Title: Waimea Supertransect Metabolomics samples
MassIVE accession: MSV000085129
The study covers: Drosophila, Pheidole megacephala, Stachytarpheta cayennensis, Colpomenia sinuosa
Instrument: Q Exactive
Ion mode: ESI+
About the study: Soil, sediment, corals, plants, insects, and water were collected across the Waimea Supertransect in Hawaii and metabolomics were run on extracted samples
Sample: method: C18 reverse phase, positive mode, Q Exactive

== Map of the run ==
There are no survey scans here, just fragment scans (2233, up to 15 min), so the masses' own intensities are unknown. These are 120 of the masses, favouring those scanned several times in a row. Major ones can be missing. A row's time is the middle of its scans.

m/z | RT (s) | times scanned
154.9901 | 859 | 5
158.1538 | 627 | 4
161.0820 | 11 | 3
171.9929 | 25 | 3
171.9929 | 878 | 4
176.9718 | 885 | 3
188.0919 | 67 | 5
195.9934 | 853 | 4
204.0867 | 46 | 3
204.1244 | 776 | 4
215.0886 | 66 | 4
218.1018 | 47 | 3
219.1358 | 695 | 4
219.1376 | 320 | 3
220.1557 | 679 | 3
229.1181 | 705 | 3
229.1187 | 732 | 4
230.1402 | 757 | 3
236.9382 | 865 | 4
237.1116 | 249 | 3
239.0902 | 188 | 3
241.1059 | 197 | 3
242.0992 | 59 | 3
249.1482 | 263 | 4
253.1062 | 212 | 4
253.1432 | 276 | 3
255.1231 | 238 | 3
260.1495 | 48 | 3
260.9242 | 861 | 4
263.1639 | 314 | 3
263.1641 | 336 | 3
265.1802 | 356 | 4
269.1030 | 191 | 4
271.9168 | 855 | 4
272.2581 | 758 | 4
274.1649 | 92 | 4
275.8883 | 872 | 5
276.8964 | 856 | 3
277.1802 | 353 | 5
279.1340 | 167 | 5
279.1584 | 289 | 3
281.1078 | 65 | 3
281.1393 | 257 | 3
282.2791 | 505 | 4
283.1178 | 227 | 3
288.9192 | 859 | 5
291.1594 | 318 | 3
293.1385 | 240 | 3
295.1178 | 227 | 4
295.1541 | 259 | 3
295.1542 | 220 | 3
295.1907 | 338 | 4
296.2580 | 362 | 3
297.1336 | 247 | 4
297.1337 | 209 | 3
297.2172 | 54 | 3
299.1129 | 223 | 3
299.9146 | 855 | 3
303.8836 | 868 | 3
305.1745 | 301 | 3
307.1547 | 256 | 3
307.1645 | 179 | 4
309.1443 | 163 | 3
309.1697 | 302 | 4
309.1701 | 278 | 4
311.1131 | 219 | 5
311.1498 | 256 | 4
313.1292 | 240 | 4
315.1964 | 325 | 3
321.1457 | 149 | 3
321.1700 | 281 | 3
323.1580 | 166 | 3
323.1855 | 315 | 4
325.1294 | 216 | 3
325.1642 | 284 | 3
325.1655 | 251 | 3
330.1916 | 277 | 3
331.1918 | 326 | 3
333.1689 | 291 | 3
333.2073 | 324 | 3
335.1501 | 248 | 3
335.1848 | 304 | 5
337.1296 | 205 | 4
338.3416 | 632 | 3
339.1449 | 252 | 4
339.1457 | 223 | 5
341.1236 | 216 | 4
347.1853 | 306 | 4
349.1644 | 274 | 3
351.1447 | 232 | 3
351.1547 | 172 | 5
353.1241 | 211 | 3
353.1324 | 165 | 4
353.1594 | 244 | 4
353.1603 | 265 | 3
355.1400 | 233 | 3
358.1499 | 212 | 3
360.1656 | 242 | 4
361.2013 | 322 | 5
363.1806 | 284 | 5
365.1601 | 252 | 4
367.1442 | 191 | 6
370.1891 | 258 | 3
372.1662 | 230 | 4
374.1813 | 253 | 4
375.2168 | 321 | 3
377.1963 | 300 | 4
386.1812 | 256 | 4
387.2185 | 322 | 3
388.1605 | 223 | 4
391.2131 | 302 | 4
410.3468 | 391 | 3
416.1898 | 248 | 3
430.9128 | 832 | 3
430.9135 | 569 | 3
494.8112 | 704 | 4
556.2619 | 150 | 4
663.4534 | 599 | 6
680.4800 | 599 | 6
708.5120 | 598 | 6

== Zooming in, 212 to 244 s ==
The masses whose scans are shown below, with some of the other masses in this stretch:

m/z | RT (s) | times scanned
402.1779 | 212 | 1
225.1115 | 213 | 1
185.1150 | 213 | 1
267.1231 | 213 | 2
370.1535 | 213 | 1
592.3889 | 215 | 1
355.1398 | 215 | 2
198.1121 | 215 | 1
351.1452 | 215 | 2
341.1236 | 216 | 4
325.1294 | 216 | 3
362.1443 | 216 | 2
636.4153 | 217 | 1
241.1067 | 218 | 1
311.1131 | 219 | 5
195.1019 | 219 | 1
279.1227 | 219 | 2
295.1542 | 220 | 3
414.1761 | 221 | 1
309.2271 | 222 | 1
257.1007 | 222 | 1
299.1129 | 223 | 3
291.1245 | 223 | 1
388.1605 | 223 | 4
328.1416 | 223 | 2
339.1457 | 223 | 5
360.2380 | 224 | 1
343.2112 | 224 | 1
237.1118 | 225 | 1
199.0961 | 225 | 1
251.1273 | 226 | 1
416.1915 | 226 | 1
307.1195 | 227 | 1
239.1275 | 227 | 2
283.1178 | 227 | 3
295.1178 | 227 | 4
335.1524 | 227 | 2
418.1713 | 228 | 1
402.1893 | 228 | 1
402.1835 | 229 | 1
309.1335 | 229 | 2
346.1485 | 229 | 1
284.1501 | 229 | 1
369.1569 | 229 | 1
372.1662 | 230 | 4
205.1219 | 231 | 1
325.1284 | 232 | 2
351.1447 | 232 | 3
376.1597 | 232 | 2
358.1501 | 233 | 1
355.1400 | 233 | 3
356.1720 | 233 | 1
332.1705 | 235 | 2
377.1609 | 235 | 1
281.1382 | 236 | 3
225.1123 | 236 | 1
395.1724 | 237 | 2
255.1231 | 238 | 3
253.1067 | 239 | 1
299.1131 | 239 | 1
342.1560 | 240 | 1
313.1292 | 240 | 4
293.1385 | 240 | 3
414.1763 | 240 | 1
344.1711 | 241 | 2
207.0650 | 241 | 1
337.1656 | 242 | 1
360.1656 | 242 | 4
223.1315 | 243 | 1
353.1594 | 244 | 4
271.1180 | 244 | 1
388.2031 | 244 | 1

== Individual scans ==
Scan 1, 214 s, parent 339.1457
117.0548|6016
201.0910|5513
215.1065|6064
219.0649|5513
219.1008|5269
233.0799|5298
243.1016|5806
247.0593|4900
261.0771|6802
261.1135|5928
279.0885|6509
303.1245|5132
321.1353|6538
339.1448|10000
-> Reads as metal adduct ion.

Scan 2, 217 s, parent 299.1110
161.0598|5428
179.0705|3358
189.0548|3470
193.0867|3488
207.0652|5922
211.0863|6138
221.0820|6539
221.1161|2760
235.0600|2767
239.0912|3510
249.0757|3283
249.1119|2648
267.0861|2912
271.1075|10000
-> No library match. No confident formula. Neutral losses: CH4O to 267.0861, C2H4O2 to 239.0912.

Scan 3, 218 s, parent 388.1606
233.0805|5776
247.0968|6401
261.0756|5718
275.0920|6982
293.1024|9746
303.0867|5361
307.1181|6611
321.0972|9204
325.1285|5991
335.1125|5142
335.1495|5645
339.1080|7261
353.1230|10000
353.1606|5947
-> Ion C17H26NO9+, likely [M+NH4]+ of C17H22O9; structure open.
Peak formulas, by exact mass: 353.1230 = C17H21O8+ loss of H2O + NH3 | 339.1080 = C16H19O8+ | 335.1125 = C17H19O7+ loss of 2 H2O + NH3 | 325.1285 = C16H21O7+ loss of CH5NO2 | 321.0972 = C16H17O7+ | 307.1181 = C16H19O6+ | 303.0867 = C16H15O6+ | 293.1024 = C15H17O6+ | 275.0920 = C15H15O5+ | 261.0756 = C14H13O5+ | 247.0968 = C14H15O4+

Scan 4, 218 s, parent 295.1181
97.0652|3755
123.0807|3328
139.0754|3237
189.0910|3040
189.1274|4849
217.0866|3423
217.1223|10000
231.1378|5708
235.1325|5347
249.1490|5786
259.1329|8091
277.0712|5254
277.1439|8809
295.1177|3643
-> Ion formula probably C15H19O6+.
Peak formulas, by exact mass: 295.1177 = C15H19O6+ (precursor) | 217.1223 = C14H17O2+ loss of CH2O4 | 217.0866 = C13H13O3+ loss of C2H6O3 | 189.1274 = C13H17O+ | 189.0910 = C12H13O2+ | 139.0754 = C8H11O2+ | 123.0807 = C8H11O+ | 97.0652 = C6H9O+

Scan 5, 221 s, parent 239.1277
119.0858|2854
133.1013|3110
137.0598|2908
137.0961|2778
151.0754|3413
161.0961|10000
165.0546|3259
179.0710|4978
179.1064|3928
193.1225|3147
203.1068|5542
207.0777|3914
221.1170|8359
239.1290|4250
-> Ion C13H19O4+, likely [M+H]+ of C13H18O4; structure open.
Peak formulas, by exact mass: 239.1290 = C13H19O4+ (precursor) | 221.1170 = C13H17O3+ loss of H2O | 203.1068 = C13H15O2+ loss of 2 H2O | 193.1225 = C12H17O2+ loss of CH2O2 | 179.1064 = C11H15O2+ loss of C2H4O2 | 179.0710 = C10H11O3+ loss of C3H8O | 165.0546 = C9H9O3+ loss of C4H10O | 161.0961 = C11H13O+ loss of C2H6O3 | 151.0754 = C9H11O2+ loss of C4H8O2 | 137.0961 = C9H13O+ | 137.0598 = C8H9O2+ | 133.1013 = C10H13+ | 119.0858 = C9H11+

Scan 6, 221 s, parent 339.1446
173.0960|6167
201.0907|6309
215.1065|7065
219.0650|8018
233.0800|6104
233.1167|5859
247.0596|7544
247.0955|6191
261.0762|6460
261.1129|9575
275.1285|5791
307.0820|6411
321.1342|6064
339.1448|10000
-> Reads as metal adduct ion.

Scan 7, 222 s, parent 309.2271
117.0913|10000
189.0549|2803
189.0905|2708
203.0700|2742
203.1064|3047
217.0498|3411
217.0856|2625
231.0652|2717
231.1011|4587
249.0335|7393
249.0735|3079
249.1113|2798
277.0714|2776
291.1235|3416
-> [M+H]+ of C15H32O6; probably PPG (5), CC(O)COC(C)COC(C)COC(C)COC(C)CO or a near isomer. Much of the strong signal is not assigned to this ion.

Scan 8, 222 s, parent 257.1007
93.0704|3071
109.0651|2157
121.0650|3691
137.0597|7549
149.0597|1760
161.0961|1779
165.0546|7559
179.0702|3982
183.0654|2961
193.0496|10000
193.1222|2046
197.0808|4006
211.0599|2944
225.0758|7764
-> Ion C12H17O6+, likely [M+H]+ of C12H16O6; structure open.
Peak formulas, by exact mass: 225.0758 = C11H13O5+ loss of CH4O | 211.0599 = C10H11O5+ loss of C2H6O | 197.0808 = C10H13O4+ loss of C2H4O2 | 193.0496 = C10H9O4+ | 183.0654 = C9H11O4+ loss of C3H6O2 | 179.0702 = C10H11O3+ loss of C2H6O3 | 165.0546 = C9H9O3+ loss of C3H8O3 | 161.0961 = C11H13O+ loss of CH4O5 | 149.0597 = C9H9O2+ | 137.0597 = C8H9O2+ | 121.0650 = C8H9O+ | 109.0651 = C7H9O+ | 93.0704 = C7H9+

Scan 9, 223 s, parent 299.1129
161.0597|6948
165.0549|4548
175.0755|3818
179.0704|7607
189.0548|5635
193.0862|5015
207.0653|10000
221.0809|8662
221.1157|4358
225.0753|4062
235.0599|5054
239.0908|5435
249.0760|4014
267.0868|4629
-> The ion is C14H19O7+.
Peak formulas, by exact mass: 267.0868 = C13H15O6+ loss of CH4O | 249.0760 = C13H13O5+ | 239.0908 = C12H15O5+ loss of C2H4O2 | 235.0599 = C12H11O5+ | 225.0753 = C11H13O5+ loss of C3H6O2 | 221.0809 = C12H13O4+ loss of C2H6O3 | 207.0653 = C11H11O4+ loss of C3H8O3 | 193.0862 = C11H13O3+ | 189.0548 = C11H9O3+ | 179.0704 = C10H11O3+ | 175.0755 = C11H11O2+ | 165.0549 = C9H9O3+ | 161.0597 = C10H9O2+

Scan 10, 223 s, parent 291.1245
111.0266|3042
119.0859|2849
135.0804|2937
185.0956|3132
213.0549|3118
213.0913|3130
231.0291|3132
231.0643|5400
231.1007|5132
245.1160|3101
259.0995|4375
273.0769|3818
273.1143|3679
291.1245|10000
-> The ion is C16H19O5+. May be an in-source fragment.
Peak formulas, by exact mass: 291.1245 = C16H19O5+ (precursor) | 273.1143 = C16H17O4+ loss of H2O | 213.0913 = C14H13O2+ loss of C2H6O3 | 213.0549 = C13H9O3+ | 185.0956 = C13H13O+ | 135.0804 = C9H11O+ | 119.0859 = C9H11+

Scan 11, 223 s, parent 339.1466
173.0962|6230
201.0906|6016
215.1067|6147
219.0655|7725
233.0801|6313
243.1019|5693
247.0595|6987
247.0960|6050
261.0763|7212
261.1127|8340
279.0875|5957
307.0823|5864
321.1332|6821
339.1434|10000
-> Ion C17H23O7+, likely [M+H]+ of C17H22O7; structure open.
Peak formulas, by exact mass: 339.1434 = C17H23O7+ (precursor) | 321.1332 = C17H21O6+ loss of H2O | 279.0875 = C14H15O6+ loss of C3H8O | 261.1127 = C15H17O4+ loss of C2H6O3 | 261.0763 = C14H13O5+ | 247.0960 = C14H15O4+ loss of C3H8O3 | 243.1019 = C15H15O3+ | 219.0655 = C12H11O4+ | 215.1067 = C14H15O2+ | 201.0906 = C13H13O2+ | 173.0962 = C12H13O+

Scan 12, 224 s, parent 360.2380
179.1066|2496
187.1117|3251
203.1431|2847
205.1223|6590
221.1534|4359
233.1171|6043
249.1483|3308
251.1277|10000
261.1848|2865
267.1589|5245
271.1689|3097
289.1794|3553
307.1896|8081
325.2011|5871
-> Ion C18H34NO6+, likely [M+NH4]+ of C18H30O6; structure open.
Peak formulas, by exact mass: 325.2011 = C18H29O5+ loss of H2O + NH3 | 307.1896 = C18H27O4+ loss of 2 H2O + NH3 | 289.1794 = C18H25O3+ | 271.1689 = C18H23O2+ | 267.1589 = C15H23O4+ | 261.1848 = C17H25O2+ | 249.1483 = C15H21O3+ | 187.1117 = C13H15O+ | 179.1066 = C11H15O2+

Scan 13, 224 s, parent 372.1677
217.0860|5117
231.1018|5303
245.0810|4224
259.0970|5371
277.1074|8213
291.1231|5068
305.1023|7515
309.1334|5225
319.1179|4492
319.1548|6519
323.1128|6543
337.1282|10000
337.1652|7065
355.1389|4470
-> The ion is C17H26NO8+.
Peak formulas, by exact mass: 355.1389 = C17H23O8+ loss of NH3 | 337.1282 = C17H21O7+ loss of H2O + NH3 | 323.1128 = C16H19O7+ | 319.1179 = C17H19O6+ loss of 2 H2O + NH3 | 309.1334 = C16H21O6+ loss of CH5NO2 | 305.1023 = C16H17O6+ | 291.1231 = C16H19O5+ | 277.1074 = C15H17O5+ | 259.0970 = C15H15O4+ | 245.0810 = C14H13O4+ | 231.1018 = C14H15O3+

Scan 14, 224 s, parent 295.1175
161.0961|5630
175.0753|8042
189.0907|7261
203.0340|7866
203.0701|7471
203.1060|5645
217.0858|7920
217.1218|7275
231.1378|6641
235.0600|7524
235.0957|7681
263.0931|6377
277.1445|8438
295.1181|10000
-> Ion C15H19O6+, likely [M+H]+ of C15H18O6; structure open. This scan alone may not settle the call.
Structure candidates for C15H18O6 [M+H]+, most likely first: Merrilactone A, CC12OC3C4(C)C(=O)OCC4(C)C4(CC1O)OC(=O)CC324: 0.16 | other: 0.84
Peak formulas, by exact mass: 295.1181 = C15H19O6+ (precursor) | 263.0931 = C14H15O5+ loss of CH4O | 235.0600 = C12H11O5+ loss of C3H8O | 217.1218 = C14H17O2+ loss of CH2O4 | 217.0858 = C13H13O3+ loss of C2H6O3 | 203.0701 = C12H11O3+ loss of C3H8O3 | 189.0907 = C12H13O2+ | 175.0753 = C11H11O2+ | 161.0961 = C11H13O+

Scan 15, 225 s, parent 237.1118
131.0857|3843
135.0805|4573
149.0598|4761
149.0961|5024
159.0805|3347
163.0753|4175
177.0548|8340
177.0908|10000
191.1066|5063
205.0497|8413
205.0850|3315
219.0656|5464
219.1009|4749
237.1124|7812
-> The ion is C13H17O4+.
Peak formulas, by exact mass: 237.1124 = C13H17O4+ (precursor) | 191.1066 = C12H15O2+ loss of CH2O2 | 177.0908 = C11H13O2+ loss of C2H4O2 | 177.0548 = C10H9O3+ loss of C3H8O | 163.0753 = C10H11O2+ loss of C3H6O2 | 159.0805 = C11H11O+ loss of C2H6O3 | 149.0961 = C10H13O+ loss of C3H4O3 | 149.0598 = C9H9O2+ loss of C4H8O2 | 135.0805 = C9H11O+ | 131.0857 = C10H11+

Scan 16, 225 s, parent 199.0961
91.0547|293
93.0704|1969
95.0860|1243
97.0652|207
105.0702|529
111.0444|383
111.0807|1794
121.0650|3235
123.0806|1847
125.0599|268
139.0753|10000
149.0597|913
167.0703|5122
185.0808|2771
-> Ion C10H15O4+, likely [M+H]+ of C10H14O4; structure open.
Peak formulas, by exact mass: 185.0808 = C9H13O4+ loss of CH2 | 167.0703 = C9H11O3+ loss of CH4O | 149.0597 = C9H9O2+ | 139.0753 = C8H11O2+ loss of C2H4O2 | 123.0806 = C8H11O+ loss of C2H4O3 | 121.0650 = C8H9O+ loss of C2H6O3 | 111.0807 = C7H11O+ loss of C3H4O3 | 105.0702 = C8H9+ loss of C2H6O4 | 95.0860 = C7H11+ | 93.0704 = C7H9+

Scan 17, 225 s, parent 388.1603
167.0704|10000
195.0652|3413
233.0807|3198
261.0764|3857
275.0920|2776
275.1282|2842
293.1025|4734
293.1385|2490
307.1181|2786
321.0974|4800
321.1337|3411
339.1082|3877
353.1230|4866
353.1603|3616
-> Ion C17H26NO9+, likely [M+NH4]+ of C17H22O9; structure open. This scan alone may not settle the call.
Peak formulas, by exact mass: 353.1230 = C17H21O8+ loss of H2O + NH3 | 339.1082 = C16H19O8+ | 321.0974 = C16H17O7+ | 307.1181 = C16H19O6+ | 293.1385 = C16H21O5+ loss of CH5NO4 | 293.1025 = C15H17O6+ | 275.1282 = C16H19O4+ | 275.0920 = C15H15O5+ | 261.0764 = C14H13O5+ | 195.0652 = C10H11O4+ | 167.0704 = C9H11O3+

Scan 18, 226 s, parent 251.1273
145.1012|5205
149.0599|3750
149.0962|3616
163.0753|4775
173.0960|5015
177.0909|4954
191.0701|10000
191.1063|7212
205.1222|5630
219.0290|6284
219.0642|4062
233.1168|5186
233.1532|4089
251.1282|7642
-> The ion is C14H19O4+.
Peak formulas, by exact mass: 251.1282 = C14H19O4+ (precursor) | 233.1168 = C14H17O3+ loss of H2O | 205.1222 = C13H17O2+ loss of CH2O2 | 191.1063 = C12H15O2+ loss of C2H4O2 | 191.0701 = C11H11O3+ loss of C3H8O | 177.0909 = C11H13O2+ loss of C3H6O2 | 173.0960 = C12H13O+ loss of C2H6O3 | 163.0753 = C10H11O2+ loss of C4H8O2 | 149.0962 = C10H13O+ | 149.0599 = C9H9O2+ | 145.1012 = C11H13+

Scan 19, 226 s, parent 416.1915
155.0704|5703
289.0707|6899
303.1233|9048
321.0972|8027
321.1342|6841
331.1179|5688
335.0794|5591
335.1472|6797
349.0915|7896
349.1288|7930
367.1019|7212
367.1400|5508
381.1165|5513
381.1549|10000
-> Ion C19H30NO9+, likely [M+NH4]+ of C19H26O9; structure open.
Peak formulas, by exact mass: 381.1549 = C19H25O8+ loss of H2O + NH3 | 367.1400 = C18H23O8+ | 349.1288 = C18H21O7+ | 331.1179 = C18H19O6+ | 321.1342 = C17H21O6+ | 321.0972 = C16H17O7+ | 303.1233 = C17H19O5+ | 155.0704 = C8H11O3+

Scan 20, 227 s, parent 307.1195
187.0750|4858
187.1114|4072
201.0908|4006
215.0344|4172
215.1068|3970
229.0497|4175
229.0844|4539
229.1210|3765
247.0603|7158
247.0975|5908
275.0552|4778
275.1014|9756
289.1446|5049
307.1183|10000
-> The ion is C16H19O6+. May be an in-source fragment.
Peak formulas, by exact mass: 307.1183 = C16H19O6+ (precursor) | 247.0975 = C14H15O4+ loss of C2H4O2 | 247.0603 = C13H11O5+ loss of C3H8O | 229.0497 = C13H9O4+ | 215.1068 = C14H15O2+ loss of C2H4O4 | 201.0908 = C13H13O2+ | 187.1114 = C13H15O+ | 187.0750 = C12H11O2+

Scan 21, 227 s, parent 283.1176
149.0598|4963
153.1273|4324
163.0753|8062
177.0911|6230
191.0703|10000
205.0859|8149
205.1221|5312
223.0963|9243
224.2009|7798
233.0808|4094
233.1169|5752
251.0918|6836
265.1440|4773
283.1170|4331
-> The ion is C14H19O6+.
Peak formulas, by exact mass: 283.1170 = C14H19O6+ (precursor) | 251.0918 = C13H15O5+ loss of CH4O | 233.0808 = C13H13O4+ | 223.0963 = C12H15O4+ loss of C2H4O2 | 205.1221 = C13H17O2+ loss of CH2O4 | 205.0859 = C12H13O3+ loss of C2H6O3 | 191.0703 = C11H11O3+ loss of C3H8O3 | 177.0911 = C11H13O2+ | 163.0753 = C10H11O2+ | 153.1273 = C10H17O+ | 149.0598 = C9H9O2+

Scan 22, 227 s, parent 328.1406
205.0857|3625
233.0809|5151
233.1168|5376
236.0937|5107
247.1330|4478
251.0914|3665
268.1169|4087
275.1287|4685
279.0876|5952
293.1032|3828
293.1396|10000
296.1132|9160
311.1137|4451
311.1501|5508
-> The ion is C15H22NO7+.
Peak formulas, by exact mass: 311.1137 = C15H19O7+ loss of NH3 | 296.1132 = C14H18NO6+ loss of CH4O | 293.1032 = C15H17O6+ loss of H2O + NH3 | 279.0876 = C14H15O6+ | 251.0914 = C13H15O5+ loss of C2H7NO2 | 236.0937 = C12H14NO4+ loss of C3H8O3 | 233.1168 = C14H17O3+ loss of CH5NO4 | 233.0809 = C13H13O4+ | 205.0857 = C12H13O3+

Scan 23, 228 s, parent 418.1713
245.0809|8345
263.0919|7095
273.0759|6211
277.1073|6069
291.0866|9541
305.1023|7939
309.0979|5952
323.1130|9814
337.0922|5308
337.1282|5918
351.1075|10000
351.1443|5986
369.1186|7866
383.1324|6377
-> Ion C18H28NO10+, likely [M+NH4]+ of C18H24O10; structure open.
Peak formulas, by exact mass: 369.1186 = C17H21O9+ | 351.1075 = C17H19O8+ | 337.1282 = C17H21O7+ | 337.0922 = C16H17O8+ | 323.1130 = C16H19O7+ | 309.0979 = C15H17O7+ | 305.1023 = C16H17O6+ | 291.0866 = C15H15O6+ | 277.1073 = C15H17O5+ | 273.0759 = C15H13O5+

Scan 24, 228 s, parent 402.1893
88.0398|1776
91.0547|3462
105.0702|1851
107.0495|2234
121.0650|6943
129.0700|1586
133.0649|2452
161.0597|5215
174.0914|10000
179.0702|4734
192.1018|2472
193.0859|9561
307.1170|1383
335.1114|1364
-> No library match. Formula candidates: C22H28NO6+, score 0.12. Fragments with one fitting formula: 129.0700 C10H9+, 105.0702 C8H9+, 91.0547 C7H7+, 88.0398 C3H6NO2+. Commonly read as 91.0547 (benzyl or tropylium), though other structures fit.

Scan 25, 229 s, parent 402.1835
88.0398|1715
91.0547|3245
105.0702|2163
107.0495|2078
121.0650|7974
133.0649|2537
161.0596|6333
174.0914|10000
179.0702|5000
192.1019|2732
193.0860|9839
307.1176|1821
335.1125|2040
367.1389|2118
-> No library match. No confident formula. Fragments with one fitting formula: 105.0702 C8H9+, 91.0547 C7H7+, 88.0398 C3H6NO2+. Commonly read as 91.0547 (benzyl or tropylium), though other structures fit.

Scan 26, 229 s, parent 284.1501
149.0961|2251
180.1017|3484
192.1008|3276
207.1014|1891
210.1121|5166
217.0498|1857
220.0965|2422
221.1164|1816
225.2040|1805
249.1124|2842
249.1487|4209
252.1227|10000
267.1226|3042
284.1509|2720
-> Ion formula probably C14H22NO5+. Another ion of the same compound would help confirm this.
Peak formulas, by exact mass: 284.1509 = C14H22NO5+ (precursor) | 267.1226 = C14H19O5+ loss of NH3 | 252.1227 = C13H18NO4+ loss of CH4O | 249.1124 = C14H17O4+ loss of H2O + NH3 | 220.0965 = C12H14NO3+ | 210.1121 = C11H16NO3+ loss of C3H6O2 | 207.1014 = C12H15O3+ loss of C2H7NO2 | 180.1017 = C10H14NO2+ | 149.0961 = C10H13O+

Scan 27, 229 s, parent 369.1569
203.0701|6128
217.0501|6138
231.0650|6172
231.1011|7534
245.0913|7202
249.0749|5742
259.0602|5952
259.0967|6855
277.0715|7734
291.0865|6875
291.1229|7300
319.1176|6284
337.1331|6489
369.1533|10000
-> Ion C18H25O8+, likely [M+H]+ of C18H24O8; structure open.
Peak formulas, by exact mass: 369.1533 = C18H25O8+ (precursor) | 319.1176 = C17H19O6+ | 291.1229 = C16H19O5+ loss of C2H6O3 | 291.0865 = C15H15O6+ | 259.0967 = C15H15O4+ | 231.1011 = C14H15O3+ | 203.0701 = C12H11O3+

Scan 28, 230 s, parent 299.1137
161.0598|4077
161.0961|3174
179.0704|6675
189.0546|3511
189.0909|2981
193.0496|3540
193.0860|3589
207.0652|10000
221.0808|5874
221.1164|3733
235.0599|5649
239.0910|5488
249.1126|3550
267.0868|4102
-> Ion C14H19O7+, likely [M+H]+ of C14H18O7; structure open.
Peak formulas, by exact mass: 267.0868 = C13H15O6+ loss of CH4O | 239.0910 = C12H15O5+ loss of C2H4O2 | 235.0599 = C12H11O5+ | 221.0808 = C12H13O4+ loss of C2H6O3 | 207.0652 = C11H11O4+ loss of C3H8O3 | 193.0860 = C11H13O3+ | 193.0496 = C10H9O4+ | 189.0909 = C12H13O2+ | 189.0546 = C11H9O3+ | 179.0704 = C10H11O3+ | 161.0961 = C11H13O+ | 161.0598 = C10H9O2+

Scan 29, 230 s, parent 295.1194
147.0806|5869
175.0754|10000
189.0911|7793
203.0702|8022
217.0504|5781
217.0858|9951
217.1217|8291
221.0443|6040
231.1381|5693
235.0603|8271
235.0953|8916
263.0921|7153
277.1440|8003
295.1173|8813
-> The ion is C15H19O6+.
Peak formulas, by exact mass: 295.1173 = C15H19O6+ (precursor) | 263.0921 = C14H15O5+ loss of CH4O | 235.0603 = C12H11O5+ loss of C3H8O | 221.0443 = C11H9O5+ loss of C4H10O | 217.1217 = C14H17O2+ loss of CH2O4 | 217.0858 = C13H13O3+ loss of C2H6O3 | 217.0504 = C12H9O4+ | 203.0702 = C12H11O3+ loss of C3H8O3 | 189.0911 = C12H13O2+ | 175.0754 = C11H11O2+ | 147.0806 = C10H11O+

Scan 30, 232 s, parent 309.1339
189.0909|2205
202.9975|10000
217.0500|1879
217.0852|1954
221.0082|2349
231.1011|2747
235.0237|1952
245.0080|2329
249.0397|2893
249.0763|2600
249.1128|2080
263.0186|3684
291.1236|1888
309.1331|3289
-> The ion is C16H21O6+. This scan alone may not settle the call.

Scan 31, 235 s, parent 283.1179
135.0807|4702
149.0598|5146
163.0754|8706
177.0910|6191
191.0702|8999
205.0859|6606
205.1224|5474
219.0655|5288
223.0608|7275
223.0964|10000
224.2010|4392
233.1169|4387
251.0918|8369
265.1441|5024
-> The ion is C14H19O6+.
Peak formulas, by exact mass: 251.0918 = C13H15O5+ loss of CH4O | 223.0964 = C12H15O4+ loss of C2H4O2 | 223.0608 = C11H11O5+ loss of C3H8O | 219.0655 = C12H11O4+ | 205.1224 = C13H17O2+ loss of CH2O4 | 205.0859 = C12H13O3+ loss of C2H6O3 | 191.0702 = C11H11O3+ loss of C3H8O3 | 177.0910 = C11H13O2+ | 163.0754 = C10H11O2+ | 149.0598 = C9H9O2+ | 135.0807 = C9H11O+

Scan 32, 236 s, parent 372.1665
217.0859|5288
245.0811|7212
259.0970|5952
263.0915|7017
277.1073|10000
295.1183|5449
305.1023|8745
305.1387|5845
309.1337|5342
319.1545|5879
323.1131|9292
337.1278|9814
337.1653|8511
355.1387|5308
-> Ion C17H26NO8+, likely [M+NH4]+ of C17H22O8; structure open.
Peak formulas, by exact mass: 355.1387 = C17H23O8+ loss of NH3 | 337.1278 = C17H21O7+ loss of H2O + NH3 | 323.1131 = C16H19O7+ | 309.1337 = C16H21O6+ loss of CH5NO2 | 305.1023 = C16H17O6+ | 295.1183 = C15H19O6+ loss of C2H7NO2 | 277.1073 = C15H17O5+ | 263.0915 = C14H15O5+ | 259.0970 = C15H15O4+ | 245.0811 = C14H13O4+

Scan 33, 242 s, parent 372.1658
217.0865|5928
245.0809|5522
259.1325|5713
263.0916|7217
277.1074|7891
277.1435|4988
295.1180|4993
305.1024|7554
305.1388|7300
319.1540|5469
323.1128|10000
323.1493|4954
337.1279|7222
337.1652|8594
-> Ion C17H26NO8+, likely [M+NH4]+ of C17H22O8; structure open.
Peak formulas, by exact mass: 337.1279 = C17H21O7+ loss of H2O + NH3 | 323.1128 = C16H19O7+ | 305.1024 = C16H17O6+ | 295.1180 = C15H19O6+ loss of C2H7NO2 | 277.1435 = C16H21O4+ loss of CH5NO4 | 277.1074 = C15H17O5+ | 263.0916 = C14H15O5+ | 259.1325 = C16H19O3+ | 245.0809 = C14H13O4+

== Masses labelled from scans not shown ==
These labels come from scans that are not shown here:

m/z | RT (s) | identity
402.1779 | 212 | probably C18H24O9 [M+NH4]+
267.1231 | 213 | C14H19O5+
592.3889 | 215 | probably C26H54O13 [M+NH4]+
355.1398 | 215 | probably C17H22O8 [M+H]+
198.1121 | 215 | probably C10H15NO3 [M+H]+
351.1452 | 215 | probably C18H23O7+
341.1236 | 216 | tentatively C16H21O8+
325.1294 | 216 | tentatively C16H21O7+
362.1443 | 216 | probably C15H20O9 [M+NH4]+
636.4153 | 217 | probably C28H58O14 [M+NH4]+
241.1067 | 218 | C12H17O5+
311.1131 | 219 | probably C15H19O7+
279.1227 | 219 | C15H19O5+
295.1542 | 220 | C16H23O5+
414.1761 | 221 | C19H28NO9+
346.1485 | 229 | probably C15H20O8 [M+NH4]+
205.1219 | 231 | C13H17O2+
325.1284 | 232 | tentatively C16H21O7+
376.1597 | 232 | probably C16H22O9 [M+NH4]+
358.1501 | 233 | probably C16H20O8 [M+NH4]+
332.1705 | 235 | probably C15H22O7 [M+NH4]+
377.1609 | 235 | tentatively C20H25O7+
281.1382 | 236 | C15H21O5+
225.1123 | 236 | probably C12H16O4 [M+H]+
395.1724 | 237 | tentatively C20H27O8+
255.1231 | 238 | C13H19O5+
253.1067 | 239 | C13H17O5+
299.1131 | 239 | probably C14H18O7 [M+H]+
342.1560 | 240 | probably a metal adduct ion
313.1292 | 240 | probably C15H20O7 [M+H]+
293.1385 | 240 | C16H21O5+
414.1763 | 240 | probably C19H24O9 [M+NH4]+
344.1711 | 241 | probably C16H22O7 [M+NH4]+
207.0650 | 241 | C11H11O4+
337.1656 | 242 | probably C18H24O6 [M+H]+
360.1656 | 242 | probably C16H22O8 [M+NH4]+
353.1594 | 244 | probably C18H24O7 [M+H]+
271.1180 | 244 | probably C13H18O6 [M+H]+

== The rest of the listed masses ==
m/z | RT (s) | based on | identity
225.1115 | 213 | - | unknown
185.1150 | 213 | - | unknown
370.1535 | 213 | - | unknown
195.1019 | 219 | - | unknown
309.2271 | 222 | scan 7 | likely PPG (5) or an isomer, C15H32O6 [M+H]+ (the spectrum may be mixed), usually a lab contaminant
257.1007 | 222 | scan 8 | probably C12H16O6 [M+H]+
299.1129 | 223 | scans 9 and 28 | probably C14H18O7 [M+H]+
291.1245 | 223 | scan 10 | probably C16H19O5+
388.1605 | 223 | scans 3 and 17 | probably C17H22O9 [M+NH4]+
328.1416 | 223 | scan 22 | C15H22NO7+
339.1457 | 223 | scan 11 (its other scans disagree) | probably C17H22O7 [M+H]+
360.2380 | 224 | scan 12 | probably C18H30O6 [M+NH4]+
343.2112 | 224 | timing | probably [M+H]+ of the molecule that gives 360.2380 (C18H30O6)
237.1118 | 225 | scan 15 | C13H17O4+
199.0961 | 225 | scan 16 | probably C10H14O4 [M+H]+
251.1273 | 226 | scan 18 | C14H19O4+
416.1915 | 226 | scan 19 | probably C19H26O9 [M+NH4]+
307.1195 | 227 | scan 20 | probably C16H19O6+
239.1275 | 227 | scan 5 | probably C13H18O4 [M+H]+
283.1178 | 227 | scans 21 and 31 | C14H19O6+
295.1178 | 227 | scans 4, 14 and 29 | probably C15H18O6 [M+H]+
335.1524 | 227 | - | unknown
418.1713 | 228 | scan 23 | probably C18H24O10 [M+NH4]+
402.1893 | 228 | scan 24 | unknown
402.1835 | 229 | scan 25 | unknown
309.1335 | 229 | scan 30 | probably C16H21O6+
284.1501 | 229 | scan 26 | tentatively C14H22NO5+
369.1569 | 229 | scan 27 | probably C18H24O8 [M+H]+
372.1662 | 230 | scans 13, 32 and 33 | probably C17H22O8 [M+NH4]+
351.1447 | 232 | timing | probably [M+H-H2O]+ of the molecule that gives 369.1569 (C18H24O8)
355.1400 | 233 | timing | probably [M+H]+ of the molecule that gives 372.1662 (C17H22O8)
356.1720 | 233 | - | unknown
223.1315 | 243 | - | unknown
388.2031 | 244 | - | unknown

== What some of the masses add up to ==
- At 224 s, 2 masses probably come from one molecule, C18H30O6: 360.2380 [M+NH4]+ and 343.2112 [M+H]+.
- At 229 s, 2 masses probably come from one molecule, C18H24O8: 369.1569 [M+H]+ and 351.1447 [M+H-H2O]+.
- At 230 s, 2 masses probably come from one molecule, C17H22O8: 372.1662 [M+NH4]+ and 355.1400 [M+H]+.